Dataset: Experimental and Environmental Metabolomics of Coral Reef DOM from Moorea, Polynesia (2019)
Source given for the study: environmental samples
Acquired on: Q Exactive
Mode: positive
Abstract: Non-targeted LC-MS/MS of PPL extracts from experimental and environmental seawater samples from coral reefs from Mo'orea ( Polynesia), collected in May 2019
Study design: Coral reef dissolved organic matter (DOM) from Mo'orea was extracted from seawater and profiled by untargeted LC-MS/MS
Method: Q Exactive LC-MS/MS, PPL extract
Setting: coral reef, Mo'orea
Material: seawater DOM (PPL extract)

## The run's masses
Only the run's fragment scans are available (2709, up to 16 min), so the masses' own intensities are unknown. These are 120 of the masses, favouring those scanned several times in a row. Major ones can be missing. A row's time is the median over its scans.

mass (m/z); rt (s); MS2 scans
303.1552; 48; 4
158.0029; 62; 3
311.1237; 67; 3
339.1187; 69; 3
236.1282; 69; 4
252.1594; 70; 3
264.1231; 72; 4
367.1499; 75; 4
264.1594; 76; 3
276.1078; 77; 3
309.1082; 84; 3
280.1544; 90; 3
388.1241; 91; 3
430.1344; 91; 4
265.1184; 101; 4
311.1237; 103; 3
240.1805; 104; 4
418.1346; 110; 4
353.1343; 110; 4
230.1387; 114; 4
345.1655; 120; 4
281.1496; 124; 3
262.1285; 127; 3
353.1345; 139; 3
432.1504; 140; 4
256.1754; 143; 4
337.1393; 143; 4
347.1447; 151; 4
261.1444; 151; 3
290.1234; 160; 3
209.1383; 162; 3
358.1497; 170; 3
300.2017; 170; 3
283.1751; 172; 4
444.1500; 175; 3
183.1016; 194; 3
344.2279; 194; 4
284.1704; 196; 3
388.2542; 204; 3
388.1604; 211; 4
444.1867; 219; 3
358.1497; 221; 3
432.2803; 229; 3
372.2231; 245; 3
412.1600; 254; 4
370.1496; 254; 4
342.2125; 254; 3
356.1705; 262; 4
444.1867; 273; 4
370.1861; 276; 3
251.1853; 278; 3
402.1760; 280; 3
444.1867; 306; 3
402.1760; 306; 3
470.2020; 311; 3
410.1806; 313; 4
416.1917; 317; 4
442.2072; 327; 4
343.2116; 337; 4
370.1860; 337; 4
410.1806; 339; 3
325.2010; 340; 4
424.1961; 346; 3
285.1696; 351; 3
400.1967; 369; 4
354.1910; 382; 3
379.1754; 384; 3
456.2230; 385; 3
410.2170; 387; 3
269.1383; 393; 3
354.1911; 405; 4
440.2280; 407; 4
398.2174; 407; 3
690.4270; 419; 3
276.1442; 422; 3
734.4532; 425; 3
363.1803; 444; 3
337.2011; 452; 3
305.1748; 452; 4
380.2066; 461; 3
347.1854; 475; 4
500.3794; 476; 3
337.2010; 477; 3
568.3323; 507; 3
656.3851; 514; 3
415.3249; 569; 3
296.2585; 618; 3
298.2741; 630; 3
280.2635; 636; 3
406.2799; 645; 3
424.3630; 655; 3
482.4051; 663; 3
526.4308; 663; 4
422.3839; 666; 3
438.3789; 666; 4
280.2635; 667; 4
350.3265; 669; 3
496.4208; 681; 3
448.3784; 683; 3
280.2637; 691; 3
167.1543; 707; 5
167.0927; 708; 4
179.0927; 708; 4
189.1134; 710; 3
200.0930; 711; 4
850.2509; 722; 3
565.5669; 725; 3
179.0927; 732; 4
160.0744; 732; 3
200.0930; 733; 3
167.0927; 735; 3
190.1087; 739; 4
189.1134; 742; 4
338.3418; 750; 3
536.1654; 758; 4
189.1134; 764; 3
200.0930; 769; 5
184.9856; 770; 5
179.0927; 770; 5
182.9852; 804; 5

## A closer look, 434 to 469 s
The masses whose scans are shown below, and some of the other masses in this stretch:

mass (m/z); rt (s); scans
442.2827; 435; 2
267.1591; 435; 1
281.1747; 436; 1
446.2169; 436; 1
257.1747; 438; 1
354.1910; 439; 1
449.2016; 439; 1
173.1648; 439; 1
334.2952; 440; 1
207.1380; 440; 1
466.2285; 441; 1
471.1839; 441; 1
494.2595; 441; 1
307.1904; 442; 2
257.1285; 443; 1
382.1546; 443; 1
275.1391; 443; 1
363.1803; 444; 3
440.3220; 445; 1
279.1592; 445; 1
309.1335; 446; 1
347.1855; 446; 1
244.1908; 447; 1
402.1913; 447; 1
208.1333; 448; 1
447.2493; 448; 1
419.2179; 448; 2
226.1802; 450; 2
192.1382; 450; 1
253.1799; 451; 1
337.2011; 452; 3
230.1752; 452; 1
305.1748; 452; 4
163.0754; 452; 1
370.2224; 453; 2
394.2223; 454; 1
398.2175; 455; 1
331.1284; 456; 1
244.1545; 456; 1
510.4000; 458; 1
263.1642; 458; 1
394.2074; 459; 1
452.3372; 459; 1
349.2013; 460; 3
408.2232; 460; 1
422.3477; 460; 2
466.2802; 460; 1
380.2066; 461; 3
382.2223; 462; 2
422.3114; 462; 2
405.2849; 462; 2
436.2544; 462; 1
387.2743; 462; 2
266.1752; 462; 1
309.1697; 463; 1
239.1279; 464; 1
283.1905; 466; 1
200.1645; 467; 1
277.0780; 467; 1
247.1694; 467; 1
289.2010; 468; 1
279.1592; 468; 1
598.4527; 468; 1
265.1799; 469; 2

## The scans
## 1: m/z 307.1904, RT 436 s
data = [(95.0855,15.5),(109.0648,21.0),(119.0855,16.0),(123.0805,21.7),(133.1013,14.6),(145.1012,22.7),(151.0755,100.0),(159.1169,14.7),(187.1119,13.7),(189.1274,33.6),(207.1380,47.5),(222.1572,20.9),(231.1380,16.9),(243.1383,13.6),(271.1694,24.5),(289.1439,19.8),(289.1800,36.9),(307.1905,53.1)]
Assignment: Ion formula C18H27O4+; adduct and structure open. (p = 1.00).
Peak assignments:
307.1905 precursor
289.1800 C18H25O3+ loss of H2O
271.1694 C18H23O2+ loss of 2 H2O
243.1383 C16H19O2+
231.1380 C15H19O2+ loss of C3H8O2
207.1380 C13H19O2+
189.1274 C13H17O+
187.1119 C13H15O+
159.1169 C12H15+
151.0755 C9H11O2+
145.1012 C11H13+
133.1013 C10H13+
123.0805 C8H11O+
119.0855 C9H11+
109.0648 C7H9O+
95.0855 C7H11+

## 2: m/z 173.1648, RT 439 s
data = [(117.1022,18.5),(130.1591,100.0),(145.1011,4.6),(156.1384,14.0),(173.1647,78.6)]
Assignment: Likely formula C9H20N2O ([M+H]+, ion C9H21N2O+). (p = 0.99).
Peak assignments:
173.1647 precursor
156.1384 C9H18NO+ loss of NH3
130.1591 C8H20N+ loss of HNCO
117.1022 C5H13N2O+ loss of C4H8
Chance of each structure for C9H20N2O [M+H]+:
1,1-dibutylurea, CCCCN(CCCC)C(N)=O: 46%
other: 54%

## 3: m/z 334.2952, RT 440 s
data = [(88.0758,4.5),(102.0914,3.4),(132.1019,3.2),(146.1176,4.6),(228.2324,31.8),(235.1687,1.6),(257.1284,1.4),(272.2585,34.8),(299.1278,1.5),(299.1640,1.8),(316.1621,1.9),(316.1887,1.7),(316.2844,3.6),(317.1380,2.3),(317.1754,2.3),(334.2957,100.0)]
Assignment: Ion formula C18H40NO4+; adduct and structure open. (p = 0.97).
Peak assignments:
334.2957 precursor
316.2844 C18H38NO3+ loss of H2O
272.2585 C16H34NO2+ loss of C2H6O2
228.2324 C14H30NO+
146.1176 C7H16NO2+
132.1019 C6H14NO2+
102.0914 C5H12NO+
88.0758 C4H10NO+

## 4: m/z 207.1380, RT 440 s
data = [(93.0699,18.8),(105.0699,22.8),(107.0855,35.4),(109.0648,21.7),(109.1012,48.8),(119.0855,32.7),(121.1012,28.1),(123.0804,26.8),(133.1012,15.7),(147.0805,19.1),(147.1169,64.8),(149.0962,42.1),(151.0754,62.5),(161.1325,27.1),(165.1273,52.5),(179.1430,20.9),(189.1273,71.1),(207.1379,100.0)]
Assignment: Ion formula C13H19O2+; adduct and structure open. (p = 1.00).
Peak assignments:
207.1379 precursor
189.1273 C13H17O+ loss of H2O
179.1430 C12H19O+ loss of CO
165.1273 C11H17O+ loss of C2H2O
161.1325 C12H17+ loss of CH2O2
151.0754 C9H11O2+ loss of C4H8
149.0962 C10H13O+ loss of C3H6O
147.1169 C11H15+ loss of C2H4O2
147.0805 C10H11O+ loss of C3H8O
133.1012 C10H13+ loss of C3H6O2
123.0804 C8H11O+ loss of C5H8O
121.1012 C9H13+ loss of C4H6O2
119.0855 C9H11+ loss of C4H8O2
109.1012 C8H13+ loss of C5H6O2
109.0648 C7H9O+ loss of C6H10O
107.0855 C8H11+
105.0699 C8H9+
93.0699 C7H9+

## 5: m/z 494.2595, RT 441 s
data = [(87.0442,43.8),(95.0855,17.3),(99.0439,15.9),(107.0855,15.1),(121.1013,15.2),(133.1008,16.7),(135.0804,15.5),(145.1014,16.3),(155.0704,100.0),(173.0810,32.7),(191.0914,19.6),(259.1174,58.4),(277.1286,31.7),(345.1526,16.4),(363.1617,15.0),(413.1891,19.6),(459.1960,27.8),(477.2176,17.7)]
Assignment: Likely formula C22H36O11 ([M+NH4]+, ion C22H40NO11+). (p = 0.98).
Peak assignments:
277.1286 C12H21O7+
259.1174 C12H19O6+
191.0914 C8H15O5+
173.0810 C8H13O4+
155.0704 C8H11O3+
145.1014 C11H13+
135.0804 C9H11O+
133.1008 C10H13+
121.1013 C9H13+
107.0855 C8H11+
99.0439 C5H7O2+
95.0855 C7H11+
87.0442 C4H7O2+
Chance of each structure for C22H36O11 [M+NH4]+:
CCOC(=O)CC(C)OC(=O)CC(C)OC(=O)CC(C)OC(=O)CC(C)OC(=O)CC(C)O (in silico): 13%
other: 87%

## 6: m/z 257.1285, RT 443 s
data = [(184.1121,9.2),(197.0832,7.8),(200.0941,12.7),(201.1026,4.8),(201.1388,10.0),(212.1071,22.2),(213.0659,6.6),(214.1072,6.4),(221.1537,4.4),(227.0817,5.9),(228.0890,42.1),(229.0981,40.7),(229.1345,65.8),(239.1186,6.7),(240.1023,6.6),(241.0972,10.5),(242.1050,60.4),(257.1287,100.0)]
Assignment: Ion formula C15H17N2O2+; adduct and structure open. (p = 1.00).
Peak assignments:
257.1287 precursor
242.1050 C14H14N2O2+•
241.0972 C14H13N2O2+ loss of CH4
240.1023 C15H14NO2+ loss of NH3
239.1186 C15H15N2O+ loss of H2O
229.1345 C14H17N2O+ loss of CO
229.0981 C13H13N2O2+ loss of C2H4
228.0890 C13H12N2O2+•
227.0817 C13H11N2O2+ loss of C2H6
213.0659 C12H9N2O2+ loss of C3H8
212.1071 C14H14NO+ loss of CH3NO
201.1388 C13H17N2+ loss of C2O2
201.1026 C12H13N2O+ loss of C3H4O
200.0941 C12H12N2O+•
197.0832 C13H11NO+•
184.1121 C13H14N+ loss of C2H3NO2

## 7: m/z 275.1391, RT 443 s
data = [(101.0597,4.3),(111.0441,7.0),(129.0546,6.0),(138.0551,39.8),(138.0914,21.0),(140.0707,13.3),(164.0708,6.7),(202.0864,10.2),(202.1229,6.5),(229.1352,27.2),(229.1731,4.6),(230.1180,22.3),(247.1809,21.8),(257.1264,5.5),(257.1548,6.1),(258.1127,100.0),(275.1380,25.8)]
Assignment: Likely formula C15H18N2O3 ([M+H]+, ion C15H19N2O3+). (p = 0.82).
Peak assignments:
275.1380 precursor
258.1127 C15H16NO3+ loss of NH3
230.1180 C14H16NO2+ loss of CH3NO
202.1229 C13H16NO+ loss of C2H3NO2
202.0864 C12H12NO2+ loss of C3H7NO
164.0708 C9H10NO2+
140.0707 C7H10NO2+
138.0914 C8H12NO+
138.0551 C7H8NO2+
129.0546 C6H9O3+
111.0441 C6H7O2+
101.0597 C5H9O2+

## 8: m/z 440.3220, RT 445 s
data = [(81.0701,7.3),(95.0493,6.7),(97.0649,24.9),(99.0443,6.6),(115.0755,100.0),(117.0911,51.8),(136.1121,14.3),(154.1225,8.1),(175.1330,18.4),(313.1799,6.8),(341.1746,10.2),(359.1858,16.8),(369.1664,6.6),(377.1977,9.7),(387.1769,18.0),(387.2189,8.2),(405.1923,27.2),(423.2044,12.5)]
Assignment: Likely formula C21H42O8 ([M+NH4]+, ion C21H46NO8+). (p = 0.94).
Peak assignments:
175.1330 C9H19O3+
154.1225 C9H16NO+
117.0911 C6H13O2+
115.0755 C6H11O2+
99.0443 C5H7O2+
97.0649 C6H9O+
95.0493 C6H7O+
81.0701 C6H9+

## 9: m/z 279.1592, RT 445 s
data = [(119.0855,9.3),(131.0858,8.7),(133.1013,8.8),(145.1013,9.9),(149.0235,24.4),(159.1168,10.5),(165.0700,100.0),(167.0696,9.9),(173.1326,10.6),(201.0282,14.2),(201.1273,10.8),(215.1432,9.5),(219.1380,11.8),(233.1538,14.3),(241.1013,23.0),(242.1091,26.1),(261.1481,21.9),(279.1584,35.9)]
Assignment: Ion formula C16H23O4+; adduct and structure open. (p = 1.00).
Peak assignments:
279.1584 precursor
261.1481 C16H21O3+ loss of H2O
233.1538 C15H21O2+ loss of CH2O2
219.1380 C14H19O2+ loss of C2H4O2
215.1432 C15H19O+ loss of CH2O2 + H2O
201.1273 C14H17O+ loss of C2H6O3
173.1326 C13H17+
167.0696 C9H11O3+
165.0700 C13H9+
159.1168 C12H15+
149.0235 C8H5O3+
145.1013 C11H13+
133.1013 C10H13+
131.0858 C10H11+
119.0855 C9H11+

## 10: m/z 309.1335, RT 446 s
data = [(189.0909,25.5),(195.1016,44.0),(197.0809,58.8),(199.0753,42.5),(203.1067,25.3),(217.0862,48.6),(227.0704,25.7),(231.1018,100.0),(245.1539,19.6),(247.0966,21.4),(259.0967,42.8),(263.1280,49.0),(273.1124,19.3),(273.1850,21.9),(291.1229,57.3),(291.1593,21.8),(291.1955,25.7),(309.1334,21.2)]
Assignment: Likely formula C16H20O6 ([M+H]+, ion C16H21O6+). (p = 0.83).
Peak assignments:
309.1334 precursor
291.1229 C16H19O5+ loss of H2O
273.1124 C16H17O4+ loss of 2 H2O
263.1280 C15H19O4+ loss of CH2O2
259.0967 C15H15O4+
247.0966 C14H15O4+ loss of C2H6O2
231.1018 C14H15O3+ loss of C2H6O3
227.0704 C14H11O3+
217.0862 C13H13O3+ loss of C3H8O3
203.1067 C13H15O2+
199.0753 C13H11O2+
197.0809 C10H13O4+
195.1016 C11H15O3+
189.0909 C12H13O2+

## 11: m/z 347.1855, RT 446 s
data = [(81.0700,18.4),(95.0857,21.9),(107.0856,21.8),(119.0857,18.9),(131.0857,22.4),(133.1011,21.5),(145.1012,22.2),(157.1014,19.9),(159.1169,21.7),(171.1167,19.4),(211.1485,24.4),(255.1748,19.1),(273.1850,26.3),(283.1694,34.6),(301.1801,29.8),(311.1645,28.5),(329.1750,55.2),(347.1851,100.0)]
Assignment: Ion formula C20H27O5+; adduct and structure open. (p = 1.00).
Peak assignments:
347.1851 precursor
329.1750 C20H25O4+ loss of H2O
311.1645 C20H23O3+ loss of 2 H2O
301.1801 C19H25O3+ loss of CH2O2
283.1694 C19H23O2+ loss of CH2O2 + H2O
273.1850 C18H25O2+ loss of C2H2O3
255.1748 C18H23O+ loss of C2H4O4
211.1485 C16H19+
171.1167 C13H15+
159.1169 C12H15+
157.1014 C12H13+
145.1012 C11H13+
133.1011 C10H13+
131.0857 C10H11+
119.0857 C9H11+
107.0856 C8H11+
95.0857 C7H11+
81.0700 C6H9+

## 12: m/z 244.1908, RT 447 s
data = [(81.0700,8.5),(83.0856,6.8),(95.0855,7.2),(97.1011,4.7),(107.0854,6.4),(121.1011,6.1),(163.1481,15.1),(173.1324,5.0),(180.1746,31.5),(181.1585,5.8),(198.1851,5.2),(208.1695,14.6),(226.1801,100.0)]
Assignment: Likely formula C13H25NO3 ([M+H]+, ion C13H26NO3+). (p = 0.99). Likely class: Fatty Acyls.
Peak assignments:
226.1801 C13H24NO2+ loss of H2O
208.1695 C13H22NO+ loss of 2 H2O
198.1851 C12H24NO+ loss of CH2O2
181.1585 C12H21O+ loss of CH5NO2
180.1746 C12H22N+ loss of CH2O2 + H2O
173.1324 C13H17+
163.1481 C12H19+
121.1011 C9H13+
107.0854 C8H11+
97.1011 C7H13+
95.0855 C7H11+
83.0856 C6H11+
81.0700 C6H9+
Chance of each structure for C13H25NO3 [M+H]+:
13-amino-13-oxotridecanoic acid, NC(=O)CCCCCCCCCCCC(=O)O (in silico): 21%
other: 79%

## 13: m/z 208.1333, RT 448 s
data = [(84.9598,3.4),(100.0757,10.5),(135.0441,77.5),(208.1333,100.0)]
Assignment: Ion formula C12H18NO2+; adduct and structure open. (p = 1.00).
Peak assignments:
208.1333 precursor
135.0441 C8H7O2+ loss of C4H11N
100.0757 C5H10NO+

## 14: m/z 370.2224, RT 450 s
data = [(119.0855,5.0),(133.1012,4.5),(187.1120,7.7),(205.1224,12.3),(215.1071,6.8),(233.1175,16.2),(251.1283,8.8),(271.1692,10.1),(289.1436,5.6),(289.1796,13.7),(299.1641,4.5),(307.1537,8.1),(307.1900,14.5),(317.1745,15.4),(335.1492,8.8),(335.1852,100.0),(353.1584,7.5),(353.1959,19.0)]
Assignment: Likely formula C19H28O6 ([M+NH4]+, ion C19H32NO6+). (p = 0.95).
Peak assignments:
353.1959 C19H29O6+ loss of NH3
335.1852 C19H27O5+ loss of H2O + NH3
317.1745 C19H25O4+ loss of 2 H2O + NH3
307.1900 C18H27O4+ loss of CH5NO2
307.1537 C17H23O5+
299.1641 C19H23O3+
289.1796 C18H25O3+
289.1436 C17H21O4+
271.1692 C18H23O2+
251.1283 C14H19O4+
205.1224 C13H17O2+
187.1120 C13H15O+
133.1012 C10H13+
119.0855 C9H11+

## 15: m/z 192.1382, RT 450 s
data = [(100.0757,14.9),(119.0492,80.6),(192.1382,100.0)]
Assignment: DEET, CCN(CC)C(=O)c1cccc(C)c1; C12H17NO, [M+H]+. No standard was run. (p = 0.94).
Peak assignments:
192.1382 precursor
119.0492 C8H7O+ from *C(=O)c1cccc(C)c1
100.0757 C5H10NO+ from *C(=O)N(CC)CC
Chance of each structure for C12H17NO [M+H]+:
DEET, CCN(CC)C(=O)c1cccc(C)c1: 94%
other: 6%

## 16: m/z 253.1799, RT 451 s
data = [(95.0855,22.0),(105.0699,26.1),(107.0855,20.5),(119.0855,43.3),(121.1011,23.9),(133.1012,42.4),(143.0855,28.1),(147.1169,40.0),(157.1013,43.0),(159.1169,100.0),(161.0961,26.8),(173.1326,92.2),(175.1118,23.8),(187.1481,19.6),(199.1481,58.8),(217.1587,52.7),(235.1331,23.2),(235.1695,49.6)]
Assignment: Likely formula C15H24O3 ([M+H]+, ion C15H25O3+). (p = 0.84).
Peak assignments:
235.1695 C15H23O2+ loss of H2O
217.1587 C15H21O+ loss of 2 H2O
199.1481 C15H19+ loss of 3 H2O
187.1481 C14H19+
175.1118 C12H15O+
173.1326 C13H17+
159.1169 C12H15+
157.1013 C12H13+
147.1169 C11H15+
133.1012 C10H13+
121.1011 C9H13+
119.0855 C9H11+
107.0855 C8H11+
105.0699 C8H9+
95.0855 C7H11+

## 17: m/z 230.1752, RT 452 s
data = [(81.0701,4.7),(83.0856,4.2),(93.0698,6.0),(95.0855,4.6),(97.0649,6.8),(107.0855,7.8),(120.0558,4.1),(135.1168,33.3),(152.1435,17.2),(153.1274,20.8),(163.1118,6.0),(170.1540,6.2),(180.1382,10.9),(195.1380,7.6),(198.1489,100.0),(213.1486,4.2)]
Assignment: Likely formula C12H23NO3 ([M+H]+, ion C12H24NO3+). (p = 0.99).
Peak assignments:
213.1486 C12H21O3+ loss of NH3
198.1489 C11H20NO2+ loss of CH4O
195.1380 C12H19O2+ loss of H2O + NH3
180.1382 C11H18NO+
170.1540 C10H20NO+ loss of C2H4O2
163.1118 C11H15O+
153.1274 C10H17O+ loss of C2H7NO2
152.1435 C10H18N+ loss of C2H6O3
135.1168 C10H15+
107.0855 C8H11+
97.0649 C6H9O+
95.0855 C7H11+
93.0698 C7H9+
83.0856 C6H11+
81.0701 C6H9+

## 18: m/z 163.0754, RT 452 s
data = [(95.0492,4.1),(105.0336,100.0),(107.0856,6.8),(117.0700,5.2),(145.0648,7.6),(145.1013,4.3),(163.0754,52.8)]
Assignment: Ion formula C10H11O2+; adduct and structure open. (p = 1.00).
Peak assignments:
163.0754 precursor
145.0648 C10H9O+ loss of H2O
117.0700 C9H9+ loss of CH2O2
107.0856 C8H11+ loss of C2O2
105.0336 C7H5O+ loss of C3H6O
95.0492 C6H7O+ loss of C4H4O

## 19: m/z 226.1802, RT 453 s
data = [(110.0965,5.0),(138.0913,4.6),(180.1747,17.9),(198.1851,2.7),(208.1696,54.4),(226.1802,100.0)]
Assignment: Elutes with scan 12, and together they fit one molecule, C13H25NO3, as [M+H]+ there and [M+H-H2O]+ here. So this ion is probably C13H24NO2+.
Peak assignments:
226.1802 precursor
208.1696 C13H22NO+ loss of H2O
198.1851 C12H24NO+ loss of CO
180.1747 C12H22N+ loss of CH2O2
138.0913 C8H12NO+ loss of C5H12O
110.0965 C7H12N+

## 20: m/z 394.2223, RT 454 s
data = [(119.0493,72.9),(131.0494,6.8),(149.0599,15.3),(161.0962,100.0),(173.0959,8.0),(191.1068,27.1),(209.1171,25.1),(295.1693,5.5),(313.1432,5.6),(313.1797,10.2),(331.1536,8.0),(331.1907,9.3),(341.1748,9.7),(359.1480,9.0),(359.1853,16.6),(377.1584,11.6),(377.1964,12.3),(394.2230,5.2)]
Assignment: Likely formula C21H28O6 ([M+NH4]+, ion C21H32NO6+). (p = 0.93).
Peak assignments:
394.2230 precursor
377.1964 C21H29O6+ loss of NH3
359.1853 C21H27O5+ loss of H2O + NH3
341.1748 C21H25O4+ loss of 2 H2O + NH3
331.1907 C20H27O4+ loss of CH5NO2
331.1536 C19H23O5+
313.1797 C20H25O3+
313.1432 C19H21O4+
295.1693 C20H23O2+
209.1171 C12H17O3+
191.1068 C12H15O2+
173.0959 C12H13O+
161.0962 C11H13O+
149.0599 C9H9O2+
131.0494 C9H7O+
119.0493 C8H7O+
Chance of each structure for C21H28O6 [M+NH4]+:
Bisphenol A bis(2,3-dihydroxypropyl) ether, CC(C)(c1ccc(OCC(O)CO)cc1)c1ccc(OCC(O)CO)cc1: 31%
CC(C)(c1ccccc1OCC(O)CO)c1ccccc1OCC(O)CO: 4%
other: 65%

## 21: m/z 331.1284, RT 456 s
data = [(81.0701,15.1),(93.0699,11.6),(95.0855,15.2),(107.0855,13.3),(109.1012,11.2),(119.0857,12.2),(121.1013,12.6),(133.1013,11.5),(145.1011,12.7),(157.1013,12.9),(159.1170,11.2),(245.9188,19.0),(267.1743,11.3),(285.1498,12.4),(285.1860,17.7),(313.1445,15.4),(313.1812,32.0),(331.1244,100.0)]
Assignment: By mass alone: 159.1170 C12H15+, 157.1013 C12H13+, 145.1011 C11H13+, 133.1013 C10H13+, 121.1013 C9H13+, 119.0857 C9H11+, 109.1012 C8H13+, 107.0855 C8H11+, 95.0855 C7H11+, 93.0699 C7H9+, 81.0701 C6H9+. No formula scored well. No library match.

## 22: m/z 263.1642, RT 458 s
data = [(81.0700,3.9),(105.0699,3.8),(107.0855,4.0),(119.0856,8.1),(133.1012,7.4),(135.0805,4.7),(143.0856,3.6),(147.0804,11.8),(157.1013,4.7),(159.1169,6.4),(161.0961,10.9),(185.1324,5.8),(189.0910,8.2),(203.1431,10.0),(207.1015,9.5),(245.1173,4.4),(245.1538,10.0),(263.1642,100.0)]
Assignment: Ion formula C16H23O3+; adduct and structure open. (p = 1.00).
Peak assignments:
263.1642 precursor
245.1538 C16H21O2+ loss of H2O
207.1015 C12H15O3+ loss of C4H8
203.1431 C14H19O+ loss of C2H4O2
189.0910 C12H13O2+ loss of C4H10O
185.1324 C14H17+ loss of C2H6O3
161.0961 C11H13O+
159.1169 C12H15+
157.1013 C12H13+
147.0804 C10H11O+
143.0856 C11H11+
135.0805 C9H11O+
133.1012 C10H13+
119.0856 C9H11+
107.0855 C8H11+
105.0699 C8H9+
81.0700 C6H9+

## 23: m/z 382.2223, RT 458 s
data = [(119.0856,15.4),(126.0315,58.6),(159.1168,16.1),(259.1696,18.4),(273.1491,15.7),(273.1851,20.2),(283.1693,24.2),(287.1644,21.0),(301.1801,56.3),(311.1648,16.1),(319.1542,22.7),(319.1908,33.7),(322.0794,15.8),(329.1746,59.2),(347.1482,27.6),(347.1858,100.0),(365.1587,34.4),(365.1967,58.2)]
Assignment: Likely formula C20H28O6 ([M+NH4]+, ion C20H32NO6+). (p = 0.97).
Peak assignments:
365.1967 C20H29O6+ loss of NH3
347.1858 C20H27O5+ loss of H2O + NH3
329.1746 C20H25O4+ loss of 2 H2O + NH3
319.1908 C19H27O4+ loss of CH5NO2
319.1542 C18H23O5+
311.1648 C20H23O3+
301.1801 C19H25O3+
287.1644 C18H23O3+
283.1693 C19H23O2+
273.1851 C18H25O2+
273.1491 C17H21O3+
259.1696 C17H23O2+
159.1168 C12H15+
126.0315 C6H6O3+•
119.0856 C9H11+

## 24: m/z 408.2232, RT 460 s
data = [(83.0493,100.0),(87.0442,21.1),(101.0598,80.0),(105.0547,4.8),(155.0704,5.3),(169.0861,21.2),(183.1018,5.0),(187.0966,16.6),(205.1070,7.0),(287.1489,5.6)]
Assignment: Likely formula C18H30O9 ([M+NH4]+, ion C18H34NO9+). (p = 0.97). Likely class: Carboxylic acids and derivatives.
Peak assignments:
287.1489 C14H23O6+
205.1070 C9H17O5+
187.0966 C9H15O4+
183.1018 C10H15O3+
169.0861 C9H13O3+
155.0704 C8H11O3+
105.0547 C4H9O3+
101.0598 C5H9O2+
87.0442 C4H7O2+
83.0493 C5H7O+

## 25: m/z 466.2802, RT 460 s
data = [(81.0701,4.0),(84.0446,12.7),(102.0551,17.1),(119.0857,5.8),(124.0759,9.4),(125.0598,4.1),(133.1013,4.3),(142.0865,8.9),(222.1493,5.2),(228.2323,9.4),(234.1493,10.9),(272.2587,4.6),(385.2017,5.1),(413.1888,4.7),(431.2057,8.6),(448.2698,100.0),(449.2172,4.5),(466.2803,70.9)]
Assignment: Ion formula C25H40NO7+; adduct and structure open. (p = 1.00).
Peak assignments:
466.2803 precursor
448.2698 C25H38NO6+ loss of H2O
385.2017 C23H29O5+
272.2587 C16H34NO2+
234.1493 C14H20NO2+
228.2323 C14H30NO+
222.1493 C13H20NO2+
142.0865 C7H12NO2+
133.1013 C10H13+
125.0598 C7H9O2+
124.0759 C7H10NO+
119.0857 C9H11+
102.0551 C4H8NO2+
84.0446 C4H6NO+
81.0701 C6H9+

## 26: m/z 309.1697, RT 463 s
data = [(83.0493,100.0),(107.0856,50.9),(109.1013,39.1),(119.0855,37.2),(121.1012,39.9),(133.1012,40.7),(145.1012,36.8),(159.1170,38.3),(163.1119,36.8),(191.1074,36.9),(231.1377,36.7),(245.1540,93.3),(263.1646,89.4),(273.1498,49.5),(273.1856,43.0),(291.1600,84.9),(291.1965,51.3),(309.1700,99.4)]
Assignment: Ion formula C17H25O5+; adduct and structure open. (p = 0.99).
Peak assignments:
309.1700 precursor
291.1600 C17H23O4+ loss of H2O
263.1646 C16H23O3+ loss of CH2O2
245.1540 C16H21O2+ loss of CH2O2 + H2O
231.1377 C15H19O2+ loss of C2H6O3
191.1074 C12H15O2+
163.1119 C11H15O+
159.1170 C12H15+
145.1012 C11H13+
133.1012 C10H13+
121.1012 C9H13+
119.0855 C9H11+
109.1013 C8H13+
107.0856 C8H11+
83.0493 C5H7O+

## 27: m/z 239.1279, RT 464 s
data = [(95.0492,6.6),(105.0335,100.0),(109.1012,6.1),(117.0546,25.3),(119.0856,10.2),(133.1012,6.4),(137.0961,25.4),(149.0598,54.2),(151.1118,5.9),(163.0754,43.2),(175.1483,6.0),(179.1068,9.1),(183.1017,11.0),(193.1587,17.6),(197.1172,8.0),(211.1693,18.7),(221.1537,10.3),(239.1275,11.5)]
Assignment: Likely formula C13H18O4 ([M+H]+, ion C13H19O4+). (p = 0.97). Likely class: Benzene and substituted derivatives.
Peak assignments:
239.1275 precursor
197.1172 C11H17O3+ loss of C2H2O
183.1017 C10H15O3+ loss of C3H4O
179.1068 C11H15O2+ loss of C2H4O2
163.0754 C10H11O2+ loss of C3H8O2
151.1118 C10H15O+ loss of C3H4O3
149.0598 C9H9O2+ loss of C4H10O2
137.0961 C9H13O+
133.1012 C10H13+
119.0856 C9H11+
117.0546 C5H9O3+
109.1012 C8H13+
105.0335 C7H5O+
95.0492 C6H7O+

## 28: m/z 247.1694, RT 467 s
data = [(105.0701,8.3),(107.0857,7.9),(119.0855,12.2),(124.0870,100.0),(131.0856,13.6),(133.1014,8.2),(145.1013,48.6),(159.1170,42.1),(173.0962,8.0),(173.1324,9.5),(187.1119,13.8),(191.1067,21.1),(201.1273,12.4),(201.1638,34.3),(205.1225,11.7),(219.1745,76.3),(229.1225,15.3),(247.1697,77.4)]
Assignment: Ion formula C16H23O2+; adduct and structure open. (p = 1.00).
Peak assignments:
247.1697 precursor
219.1745 C15H23O+ loss of CO
205.1225 C13H17O2+ loss of C3H6
201.1638 C15H21+ loss of CH2O2
201.1273 C14H17O+ loss of C2H6O
191.1067 C12H15O2+ loss of C4H8
187.1119 C13H15O+ loss of C3H8O
173.1324 C13H17+ loss of C3H6O2
173.0962 C12H13O+ loss of C4H10O
159.1170 C12H15+ loss of C4H8O2
145.1013 C11H13+
133.1014 C10H13+
131.0856 C10H11+
119.0855 C9H11+
107.0857 C8H11+
105.0701 C8H9+

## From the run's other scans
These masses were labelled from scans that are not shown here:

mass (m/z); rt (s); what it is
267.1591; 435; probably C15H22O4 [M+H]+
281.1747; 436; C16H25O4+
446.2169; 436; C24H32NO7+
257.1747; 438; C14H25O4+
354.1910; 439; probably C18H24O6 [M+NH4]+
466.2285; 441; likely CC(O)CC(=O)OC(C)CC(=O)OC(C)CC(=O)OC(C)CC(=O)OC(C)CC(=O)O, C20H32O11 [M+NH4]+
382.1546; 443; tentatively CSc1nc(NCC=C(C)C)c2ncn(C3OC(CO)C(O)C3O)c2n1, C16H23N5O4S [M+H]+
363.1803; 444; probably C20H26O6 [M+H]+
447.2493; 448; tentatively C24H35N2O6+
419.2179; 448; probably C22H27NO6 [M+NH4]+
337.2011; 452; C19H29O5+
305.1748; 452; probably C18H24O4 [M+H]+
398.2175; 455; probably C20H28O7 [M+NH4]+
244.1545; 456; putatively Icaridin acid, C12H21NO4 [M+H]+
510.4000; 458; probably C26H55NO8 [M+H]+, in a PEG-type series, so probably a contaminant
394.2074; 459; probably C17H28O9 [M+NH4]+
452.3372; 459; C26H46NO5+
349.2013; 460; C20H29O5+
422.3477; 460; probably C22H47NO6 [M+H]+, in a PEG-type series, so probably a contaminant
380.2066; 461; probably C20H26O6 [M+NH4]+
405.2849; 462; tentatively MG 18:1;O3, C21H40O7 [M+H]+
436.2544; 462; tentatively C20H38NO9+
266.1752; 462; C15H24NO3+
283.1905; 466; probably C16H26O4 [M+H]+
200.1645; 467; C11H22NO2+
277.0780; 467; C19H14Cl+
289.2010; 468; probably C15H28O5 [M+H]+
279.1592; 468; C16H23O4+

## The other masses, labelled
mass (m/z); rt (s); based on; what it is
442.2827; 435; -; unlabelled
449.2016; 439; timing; probably [M+H]+ of the molecule that gives 466.2285 (C20H32O11)
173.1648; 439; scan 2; probably C9H20N2O [M+H]+
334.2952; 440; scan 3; C18H40NO4+, in a PEG-type series, so probably a contaminant
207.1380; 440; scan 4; C13H19O2+
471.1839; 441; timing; probably [M+Na]+ of the molecule that gives 466.2285 (C20H32O11)
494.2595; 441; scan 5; probably C22H36O11 [M+NH4]+
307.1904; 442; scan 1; C18H27O4+
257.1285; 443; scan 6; C15H17N2O2+
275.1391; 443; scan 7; probably C15H18N2O3 [M+H]+
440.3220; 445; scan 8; probably C21H42O8 [M+NH4]+
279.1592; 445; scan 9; C16H23O4+
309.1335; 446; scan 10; probably C16H20O6 [M+H]+
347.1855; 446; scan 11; C20H27O5+
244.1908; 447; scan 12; probably C13H25NO3 [M+H]+
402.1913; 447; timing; probably [M+H]+ of the molecule that gives 419.2179 (C22H27NO6)
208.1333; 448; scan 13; C12H18NO2+
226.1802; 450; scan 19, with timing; probably [M+H-H2O]+ of the molecule that gives 244.1908 (C13H25NO3)
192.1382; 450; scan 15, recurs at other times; DEET, C12H17NO [M+H]+ (perhaps background, or a peak's tail)
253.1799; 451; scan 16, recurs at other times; probably C15H24O3 [M+H]+ (perhaps background, or a peak's tail)
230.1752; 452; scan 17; probably C12H23NO3 [M+H]+
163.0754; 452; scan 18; C10H11O2+
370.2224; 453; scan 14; probably C19H28O6 [M+NH4]+
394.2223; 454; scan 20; probably C21H28O6 [M+NH4]+
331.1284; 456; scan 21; unlabelled
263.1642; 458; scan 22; C16H23O3+
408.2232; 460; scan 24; probably C18H30O9 [M+NH4]+
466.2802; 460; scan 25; C25H40NO7+
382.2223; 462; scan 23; probably C20H28O6 [M+NH4]+
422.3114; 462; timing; probably [M+NH4]+ of the molecule that gives 405.2849 (tentatively MG 18:1;O3)
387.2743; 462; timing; probably [M+H-H2O]+ of the molecule that gives 405.2849 (tentatively MG 18:1;O3)
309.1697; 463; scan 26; C17H25O5+
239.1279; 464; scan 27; probably C13H18O4 [M+H]+
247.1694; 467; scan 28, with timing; probably [M+H-2H2O]+ of the molecule that gives 283.1905 (C16H26O4)
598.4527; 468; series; likely a PEG-type polymer or detergent, in a series with steps of C2H4O
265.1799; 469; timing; probably [M+H-H2O]+ of the molecule that gives 283.1905 (C16H26O4)

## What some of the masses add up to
- At 441 s, 3 masses probably come from one molecule, likely CC(O)CC(=O)OC(C)CC(=O)OC(C)CC(=O)OC(C)CC(=O)OC(C)CC(=O)O (C20H32O11): 466.2285 [M+NH4]+, 449.2016 [M+H]+ and 471.1839 [M+Na]+.
- At 447 s, 2 masses probably come from one molecule, C13H25NO3: 244.1908 [M+H]+ and 226.1802 [M+H-H2O]+.
- At 448 s, 2 masses probably come from one molecule, C22H27NO6: 419.2179 [M+NH4]+ and 402.1913 [M+H]+.
- At 462 s, 3 masses probably come from one molecule, tentatively MG 18:1;O3 (C21H40O7): 405.2849 [M+H]+, 422.3114 [M+NH4]+ and 387.2743 [M+H-H2O]+.
- At 466 s, 3 masses probably come from one molecule, C16H26O4: 283.1905 [M+H]+, 265.1799 [M+H-H2O]+ and 247.1694 [M+H-2H2O]+.